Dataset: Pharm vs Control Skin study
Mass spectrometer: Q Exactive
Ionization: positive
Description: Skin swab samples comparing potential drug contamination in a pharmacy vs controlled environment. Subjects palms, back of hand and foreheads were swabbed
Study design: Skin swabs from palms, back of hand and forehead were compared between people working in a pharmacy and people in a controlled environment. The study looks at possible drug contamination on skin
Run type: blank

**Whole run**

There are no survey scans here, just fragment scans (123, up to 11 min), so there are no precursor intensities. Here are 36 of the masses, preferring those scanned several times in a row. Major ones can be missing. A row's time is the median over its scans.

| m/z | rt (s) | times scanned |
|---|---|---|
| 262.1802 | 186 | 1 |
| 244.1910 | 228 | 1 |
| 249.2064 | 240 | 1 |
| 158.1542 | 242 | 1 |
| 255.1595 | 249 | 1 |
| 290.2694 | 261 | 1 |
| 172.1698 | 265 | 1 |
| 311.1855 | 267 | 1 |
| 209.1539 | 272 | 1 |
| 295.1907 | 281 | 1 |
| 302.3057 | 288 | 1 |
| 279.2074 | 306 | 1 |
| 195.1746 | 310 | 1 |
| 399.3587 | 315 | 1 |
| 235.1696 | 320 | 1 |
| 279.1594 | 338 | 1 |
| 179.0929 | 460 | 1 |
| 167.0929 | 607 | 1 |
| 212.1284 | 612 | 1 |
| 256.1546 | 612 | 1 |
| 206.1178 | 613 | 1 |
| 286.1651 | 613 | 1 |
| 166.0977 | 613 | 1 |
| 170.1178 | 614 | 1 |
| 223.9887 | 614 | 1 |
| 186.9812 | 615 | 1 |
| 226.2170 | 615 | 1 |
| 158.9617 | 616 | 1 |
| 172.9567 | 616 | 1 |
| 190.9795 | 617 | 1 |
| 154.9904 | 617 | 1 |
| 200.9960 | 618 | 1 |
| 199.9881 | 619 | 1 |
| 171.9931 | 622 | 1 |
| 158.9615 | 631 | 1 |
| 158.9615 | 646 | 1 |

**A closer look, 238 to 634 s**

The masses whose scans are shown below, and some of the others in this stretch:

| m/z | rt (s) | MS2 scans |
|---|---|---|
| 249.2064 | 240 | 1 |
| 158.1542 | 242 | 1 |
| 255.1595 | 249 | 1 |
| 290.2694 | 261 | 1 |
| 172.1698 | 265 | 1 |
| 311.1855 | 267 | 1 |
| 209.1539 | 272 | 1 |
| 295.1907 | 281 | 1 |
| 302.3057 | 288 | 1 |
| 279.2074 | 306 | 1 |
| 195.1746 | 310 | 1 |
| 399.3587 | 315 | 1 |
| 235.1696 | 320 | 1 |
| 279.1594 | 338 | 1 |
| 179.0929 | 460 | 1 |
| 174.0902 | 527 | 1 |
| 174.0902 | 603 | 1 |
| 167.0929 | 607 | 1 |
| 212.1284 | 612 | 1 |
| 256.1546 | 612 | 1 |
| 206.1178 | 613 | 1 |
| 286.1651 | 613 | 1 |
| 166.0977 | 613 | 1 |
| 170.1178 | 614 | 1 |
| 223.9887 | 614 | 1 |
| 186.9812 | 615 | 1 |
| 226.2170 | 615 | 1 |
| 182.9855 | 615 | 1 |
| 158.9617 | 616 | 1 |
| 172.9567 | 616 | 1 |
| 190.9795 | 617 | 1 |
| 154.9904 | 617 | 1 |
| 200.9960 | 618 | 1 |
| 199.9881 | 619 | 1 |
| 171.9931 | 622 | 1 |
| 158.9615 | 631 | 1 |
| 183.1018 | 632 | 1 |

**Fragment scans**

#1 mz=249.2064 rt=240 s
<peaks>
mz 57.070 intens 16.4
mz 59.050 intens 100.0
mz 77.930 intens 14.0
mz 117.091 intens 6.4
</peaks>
Likely formula C13H28O4 ([M+H]+, ion C13H29O4+). Likely class: Organooxygen compounds.
Peak formulas, by exact mass:
57.070 = C4H9+ (loss of C9H20O4)
59.050 = C3H7O+ (loss of C10H22O3)
117.091 = C6H13O2+ (loss of C7H16O2)

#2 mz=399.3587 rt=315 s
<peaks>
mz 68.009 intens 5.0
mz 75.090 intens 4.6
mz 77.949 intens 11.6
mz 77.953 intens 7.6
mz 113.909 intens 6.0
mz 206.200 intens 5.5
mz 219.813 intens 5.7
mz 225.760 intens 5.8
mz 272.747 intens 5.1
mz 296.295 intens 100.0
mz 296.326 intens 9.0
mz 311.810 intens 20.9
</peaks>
Likely formula C23H46N2O3 ([M+H]+, ion C23H47N2O3+). Likely class: Carboxylic acids and derivatives.
Ranked candidates for C23H46N2O3 [M+H]+:
pendecamaine, CCCCCCCCCCCCCCCC(=O)NCCC[N+](C)(C)CC(=O)[O-] (0.37)
something else (0.63)
Peak formulas, by exact mass:
296.295 = C19H38NO+ (loss of C4H9NO2)

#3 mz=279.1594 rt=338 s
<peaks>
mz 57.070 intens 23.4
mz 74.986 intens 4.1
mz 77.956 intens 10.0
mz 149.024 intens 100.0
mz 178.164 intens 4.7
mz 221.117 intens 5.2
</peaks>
Likely formula C16H22O4 ([M+H]+, ion C16H23O4+). Likely class: Benzene and substituted derivatives.
Peak formulas, by exact mass:
57.070 = C4H9+
149.024 = C8H5O3+ (loss of C8H18O)
221.117 = C13H17O3+ (loss of C3H6O)

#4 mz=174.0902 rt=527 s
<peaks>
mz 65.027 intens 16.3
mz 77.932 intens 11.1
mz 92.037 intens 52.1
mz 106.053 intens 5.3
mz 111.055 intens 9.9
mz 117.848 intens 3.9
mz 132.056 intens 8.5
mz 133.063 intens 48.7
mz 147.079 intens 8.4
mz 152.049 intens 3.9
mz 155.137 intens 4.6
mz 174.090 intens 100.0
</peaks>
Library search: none. No formula scored well. Neutral losses: HCN to 147.079. Low-mass fragments fit 132.056 C7H6N3+.

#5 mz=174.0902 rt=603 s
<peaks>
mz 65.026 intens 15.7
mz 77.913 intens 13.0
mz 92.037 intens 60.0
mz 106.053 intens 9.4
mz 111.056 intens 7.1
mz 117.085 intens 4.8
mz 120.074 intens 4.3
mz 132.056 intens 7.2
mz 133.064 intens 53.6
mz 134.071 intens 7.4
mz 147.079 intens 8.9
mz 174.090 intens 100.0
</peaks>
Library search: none. No formula scored well. Neutral losses: HCN to 147.079. Low-mass fragments fit 134.071 C7H8N3+, 132.056 C7H6N3+.

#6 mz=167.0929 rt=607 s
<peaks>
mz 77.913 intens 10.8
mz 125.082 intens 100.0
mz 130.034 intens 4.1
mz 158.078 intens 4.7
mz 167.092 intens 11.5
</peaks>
Likely formula C7H10N4O ([M+H]+, ion C7H11N4O+).
Ranked candidates for C7H10N4O [M+H]+:
CC(=O)Nc1ncc(C)c(N)n1 (in silico) (0.11)
CC(=O)Nc1nnc(C)c(C)n1 (in silico) (0.08)
something else (0.81)
Peak formulas, by exact mass:
125.082 = C5H9N4+ (loss of C2H2O)
167.092 = C7H11N4O+ (precursor)

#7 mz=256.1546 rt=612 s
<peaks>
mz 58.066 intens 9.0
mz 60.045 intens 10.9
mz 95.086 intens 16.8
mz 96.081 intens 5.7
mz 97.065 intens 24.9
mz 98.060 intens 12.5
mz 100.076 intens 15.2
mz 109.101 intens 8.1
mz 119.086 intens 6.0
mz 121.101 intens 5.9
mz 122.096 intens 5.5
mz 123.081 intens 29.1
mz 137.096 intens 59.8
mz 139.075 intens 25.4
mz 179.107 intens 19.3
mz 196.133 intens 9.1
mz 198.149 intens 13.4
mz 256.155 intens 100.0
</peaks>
Best ion formula, uncertain: C13H22NO4+.
Peak formulas, by exact mass:
58.066 = C3H8N+ (loss of C10H14O4)
60.045 = C2H6NO+ (loss of C11H16O3)
95.086 = C7H11+ (loss of C6H11NO4)
96.081 = C6H10N+ (loss of C7H12O4)
97.065 = C6H9O+ (loss of C7H13NO3)
98.060 = C5H8NO+ (loss of C8H14O3)
100.076 = C5H10NO+ (loss of C8H12O3)
109.101 = C8H13+ (loss of C5H9NO4)
119.086 = C9H11+ (loss of C4H11NO4)
121.101 = C9H13+ (loss of C4H9NO4)
122.096 = C8H12N+ (loss of C5H10O4)
123.081 = C8H11O+ (loss of C5H11NO3)
137.096 = C9H13O+ (loss of C4H9NO3)
139.075 = C8H11O2+ (loss of C5H11NO2)
179.107 = C11H15O2+ (loss of C2H7NO2)
196.133 = C11H18NO2+ (loss of C2H4O2)
198.149 = C11H20NO2+ (loss of C2H2O2)
256.155 = C13H22NO4+ (precursor)

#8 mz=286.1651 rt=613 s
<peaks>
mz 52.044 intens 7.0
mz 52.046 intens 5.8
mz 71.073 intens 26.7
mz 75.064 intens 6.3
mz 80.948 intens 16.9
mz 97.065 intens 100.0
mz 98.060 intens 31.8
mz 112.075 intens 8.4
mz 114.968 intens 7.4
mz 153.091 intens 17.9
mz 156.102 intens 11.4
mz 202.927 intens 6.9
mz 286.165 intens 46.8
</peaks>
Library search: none. Ranked ion formulas (unconfirmed): C14H24NO5+ 0.76. The first would be C14H23NO5 as [M+H]+. Assuming C14H24NO5+: peaks explained: 156.102 C8H14NO2+, 153.091 C9H13O2+, 112.075 C6H10NO+, 98.060 C5H8NO+, 97.065 C6H9O+.

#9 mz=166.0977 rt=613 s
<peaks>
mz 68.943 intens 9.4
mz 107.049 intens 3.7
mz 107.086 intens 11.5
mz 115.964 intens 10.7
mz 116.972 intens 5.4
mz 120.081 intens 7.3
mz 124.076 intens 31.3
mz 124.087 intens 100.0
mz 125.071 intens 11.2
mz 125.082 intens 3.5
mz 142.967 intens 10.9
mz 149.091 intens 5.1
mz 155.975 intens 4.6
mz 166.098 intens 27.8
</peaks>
Best ion formula, uncertain: C8H12N3O+. This spectrum alone may not be enough to confirm it.
Ranked candidates for C8H11N3O [M+H]+:
N-(4,6-dimethylpyrimidin-2-yl)acetamide, CC(=O)Nc1nc(C)cc(C)n1 (0.12)
something else (0.88)
Peak formulas, by exact mass:
124.076 = C7H10NO+ (loss of CH2N2)
124.087 = C6H10N3+ (loss of C2H2O)
125.071 = C6H9N2O+ (loss of C2H3N)
166.098 = C8H12N3O+ (precursor)

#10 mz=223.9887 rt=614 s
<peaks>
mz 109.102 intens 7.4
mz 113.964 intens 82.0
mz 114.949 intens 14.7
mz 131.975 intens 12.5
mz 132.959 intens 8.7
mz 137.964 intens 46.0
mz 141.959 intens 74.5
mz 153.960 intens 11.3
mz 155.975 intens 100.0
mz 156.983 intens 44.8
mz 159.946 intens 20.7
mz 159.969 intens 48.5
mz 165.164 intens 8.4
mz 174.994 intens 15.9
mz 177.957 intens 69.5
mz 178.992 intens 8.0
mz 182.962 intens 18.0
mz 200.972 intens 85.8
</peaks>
Likely inorganic or metal-containing ion.

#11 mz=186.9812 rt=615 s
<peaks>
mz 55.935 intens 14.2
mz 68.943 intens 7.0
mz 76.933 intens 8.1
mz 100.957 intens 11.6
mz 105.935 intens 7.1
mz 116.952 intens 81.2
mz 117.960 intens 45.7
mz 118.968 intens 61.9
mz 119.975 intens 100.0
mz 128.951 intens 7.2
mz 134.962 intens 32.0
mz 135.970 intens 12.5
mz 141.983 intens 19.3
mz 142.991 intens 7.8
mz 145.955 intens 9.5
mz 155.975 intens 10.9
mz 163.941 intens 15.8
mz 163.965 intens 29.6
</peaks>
Likely inorganic or metal-containing ion.

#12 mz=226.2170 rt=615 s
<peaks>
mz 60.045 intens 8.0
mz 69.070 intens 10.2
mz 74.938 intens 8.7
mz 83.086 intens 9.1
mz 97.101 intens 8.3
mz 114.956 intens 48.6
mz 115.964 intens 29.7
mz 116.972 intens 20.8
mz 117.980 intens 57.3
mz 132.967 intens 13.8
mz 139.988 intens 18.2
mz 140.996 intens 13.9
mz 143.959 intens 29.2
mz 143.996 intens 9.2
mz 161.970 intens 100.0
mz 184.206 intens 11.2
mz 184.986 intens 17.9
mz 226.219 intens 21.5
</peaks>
Best ion formula, uncertain: C14H28NO+. This spectrum alone may not be enough to confirm it. Some main peaks are unassigned, so the spectrum may be mixed.

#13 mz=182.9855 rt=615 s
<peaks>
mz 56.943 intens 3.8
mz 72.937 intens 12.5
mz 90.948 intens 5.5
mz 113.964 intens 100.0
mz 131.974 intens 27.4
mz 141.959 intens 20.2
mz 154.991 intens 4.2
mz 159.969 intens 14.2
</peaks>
Likely inorganic or metal-containing ion.

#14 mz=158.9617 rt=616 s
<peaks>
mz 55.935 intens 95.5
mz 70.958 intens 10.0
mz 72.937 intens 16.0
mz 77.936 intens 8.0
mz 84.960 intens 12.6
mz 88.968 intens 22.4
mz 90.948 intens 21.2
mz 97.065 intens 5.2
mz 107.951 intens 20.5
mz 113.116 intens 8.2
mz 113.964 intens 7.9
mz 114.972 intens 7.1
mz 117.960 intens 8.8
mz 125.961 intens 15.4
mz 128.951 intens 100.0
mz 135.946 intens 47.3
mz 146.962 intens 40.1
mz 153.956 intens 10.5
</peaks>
Likely salt cluster ion.

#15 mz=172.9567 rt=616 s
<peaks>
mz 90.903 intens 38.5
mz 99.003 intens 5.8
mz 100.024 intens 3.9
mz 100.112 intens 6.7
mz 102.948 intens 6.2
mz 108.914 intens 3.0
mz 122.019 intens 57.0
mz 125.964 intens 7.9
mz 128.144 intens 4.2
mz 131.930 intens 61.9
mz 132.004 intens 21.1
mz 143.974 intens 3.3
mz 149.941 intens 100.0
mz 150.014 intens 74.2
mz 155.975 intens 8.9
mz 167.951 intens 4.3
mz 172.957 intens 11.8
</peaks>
Probably not a sample metabolite as such: iron adduct ion, FeC4H6N2Cl+.

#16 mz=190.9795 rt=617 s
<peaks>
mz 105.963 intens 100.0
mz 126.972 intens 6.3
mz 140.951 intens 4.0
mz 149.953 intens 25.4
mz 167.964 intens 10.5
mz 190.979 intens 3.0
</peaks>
Likely inorganic or metal-containing ion.

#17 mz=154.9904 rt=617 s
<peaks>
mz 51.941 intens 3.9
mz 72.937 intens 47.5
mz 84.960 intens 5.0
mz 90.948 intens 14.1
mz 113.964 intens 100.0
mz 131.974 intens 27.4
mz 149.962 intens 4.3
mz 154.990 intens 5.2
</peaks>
Likely inorganic or metal-containing ion.

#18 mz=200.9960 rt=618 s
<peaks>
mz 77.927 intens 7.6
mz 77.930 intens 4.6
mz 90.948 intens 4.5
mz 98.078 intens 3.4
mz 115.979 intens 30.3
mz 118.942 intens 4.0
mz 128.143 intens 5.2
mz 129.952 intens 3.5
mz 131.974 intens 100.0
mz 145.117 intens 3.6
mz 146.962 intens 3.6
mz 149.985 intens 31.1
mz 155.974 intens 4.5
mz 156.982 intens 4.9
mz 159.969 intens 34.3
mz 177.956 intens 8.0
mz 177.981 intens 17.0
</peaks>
Likely inorganic or metal-containing ion.

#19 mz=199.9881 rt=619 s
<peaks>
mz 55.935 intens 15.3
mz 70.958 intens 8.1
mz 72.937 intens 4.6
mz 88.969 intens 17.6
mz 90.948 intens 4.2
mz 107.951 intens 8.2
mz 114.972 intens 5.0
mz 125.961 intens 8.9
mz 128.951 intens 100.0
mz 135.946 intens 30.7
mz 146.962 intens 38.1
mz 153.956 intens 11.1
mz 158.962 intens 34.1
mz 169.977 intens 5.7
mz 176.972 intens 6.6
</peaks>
Likely inorganic or metal-containing ion.

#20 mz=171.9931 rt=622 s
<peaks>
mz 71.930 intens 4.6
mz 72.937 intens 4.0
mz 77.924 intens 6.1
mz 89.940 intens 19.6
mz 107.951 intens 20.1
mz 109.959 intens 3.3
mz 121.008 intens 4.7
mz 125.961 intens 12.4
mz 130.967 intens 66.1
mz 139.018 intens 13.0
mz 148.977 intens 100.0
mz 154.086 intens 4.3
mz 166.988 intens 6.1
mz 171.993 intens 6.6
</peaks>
Likely inorganic or metal-containing ion.

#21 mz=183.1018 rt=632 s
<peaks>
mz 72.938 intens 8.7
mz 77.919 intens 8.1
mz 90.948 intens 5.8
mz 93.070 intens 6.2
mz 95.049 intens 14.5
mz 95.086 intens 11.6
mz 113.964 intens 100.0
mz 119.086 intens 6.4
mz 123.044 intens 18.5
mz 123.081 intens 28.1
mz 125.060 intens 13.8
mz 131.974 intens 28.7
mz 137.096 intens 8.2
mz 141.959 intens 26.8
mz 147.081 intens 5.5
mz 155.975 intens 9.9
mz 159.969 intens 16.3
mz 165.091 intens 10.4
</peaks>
Likely formula C10H14O3 ([M+H]+, ion C10H15O3+). Some main peaks are unassigned, so the spectrum may be mixed.

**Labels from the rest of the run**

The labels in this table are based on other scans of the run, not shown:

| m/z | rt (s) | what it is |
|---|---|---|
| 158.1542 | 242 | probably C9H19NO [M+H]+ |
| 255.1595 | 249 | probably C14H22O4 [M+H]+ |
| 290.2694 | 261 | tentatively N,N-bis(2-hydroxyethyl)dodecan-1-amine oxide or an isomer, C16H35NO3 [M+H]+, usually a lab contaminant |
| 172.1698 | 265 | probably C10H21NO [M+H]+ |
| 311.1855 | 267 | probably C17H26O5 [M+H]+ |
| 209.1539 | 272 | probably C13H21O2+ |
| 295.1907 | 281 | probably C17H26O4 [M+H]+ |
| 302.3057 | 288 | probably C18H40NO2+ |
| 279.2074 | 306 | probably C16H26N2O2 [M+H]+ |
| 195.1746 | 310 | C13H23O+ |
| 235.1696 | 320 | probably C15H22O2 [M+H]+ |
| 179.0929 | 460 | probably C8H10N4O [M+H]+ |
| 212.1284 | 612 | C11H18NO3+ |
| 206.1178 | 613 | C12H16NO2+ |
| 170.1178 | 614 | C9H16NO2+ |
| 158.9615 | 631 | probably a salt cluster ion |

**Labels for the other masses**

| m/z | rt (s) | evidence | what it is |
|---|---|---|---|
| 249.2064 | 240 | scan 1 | probably C13H28O4 [M+H]+ |
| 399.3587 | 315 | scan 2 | probably C23H46N2O3 [M+H]+ |
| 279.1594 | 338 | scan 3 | probably C16H22O4 [M+H]+ |
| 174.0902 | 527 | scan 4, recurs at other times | unlabelled (perhaps background, or a peak's tail) |
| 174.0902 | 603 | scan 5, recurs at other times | unlabelled (perhaps background, or a peak's tail) |
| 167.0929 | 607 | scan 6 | probably C7H10N4O [M+H]+ |
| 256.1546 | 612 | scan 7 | tentatively C13H22NO4+ |
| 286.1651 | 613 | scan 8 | unlabelled |
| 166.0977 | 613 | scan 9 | tentatively C8H12N3O+ |
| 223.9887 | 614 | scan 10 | probably an inorganic or metal-containing ion |
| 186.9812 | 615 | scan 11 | probably an inorganic or metal-containing ion |
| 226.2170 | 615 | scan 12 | tentatively C14H28NO+ (the spectrum may be mixed) |
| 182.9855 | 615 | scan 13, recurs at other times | probably an inorganic or metal-containing ion (perhaps background, or a peak's tail) |
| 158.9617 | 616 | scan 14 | probably a salt cluster ion |
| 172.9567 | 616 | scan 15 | probably an iron adduct ion |
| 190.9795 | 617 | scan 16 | probably an inorganic or metal-containing ion |
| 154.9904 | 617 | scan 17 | probably an inorganic or metal-containing ion |
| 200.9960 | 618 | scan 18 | probably an inorganic or metal-containing ion |
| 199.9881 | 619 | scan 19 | probably an inorganic or metal-containing ion |
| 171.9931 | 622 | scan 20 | probably an inorganic or metal-containing ion |
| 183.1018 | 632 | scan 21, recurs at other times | probably C10H14O3 [M+H]+ (the spectrum may be mixed) (perhaps background, or a peak's tail) |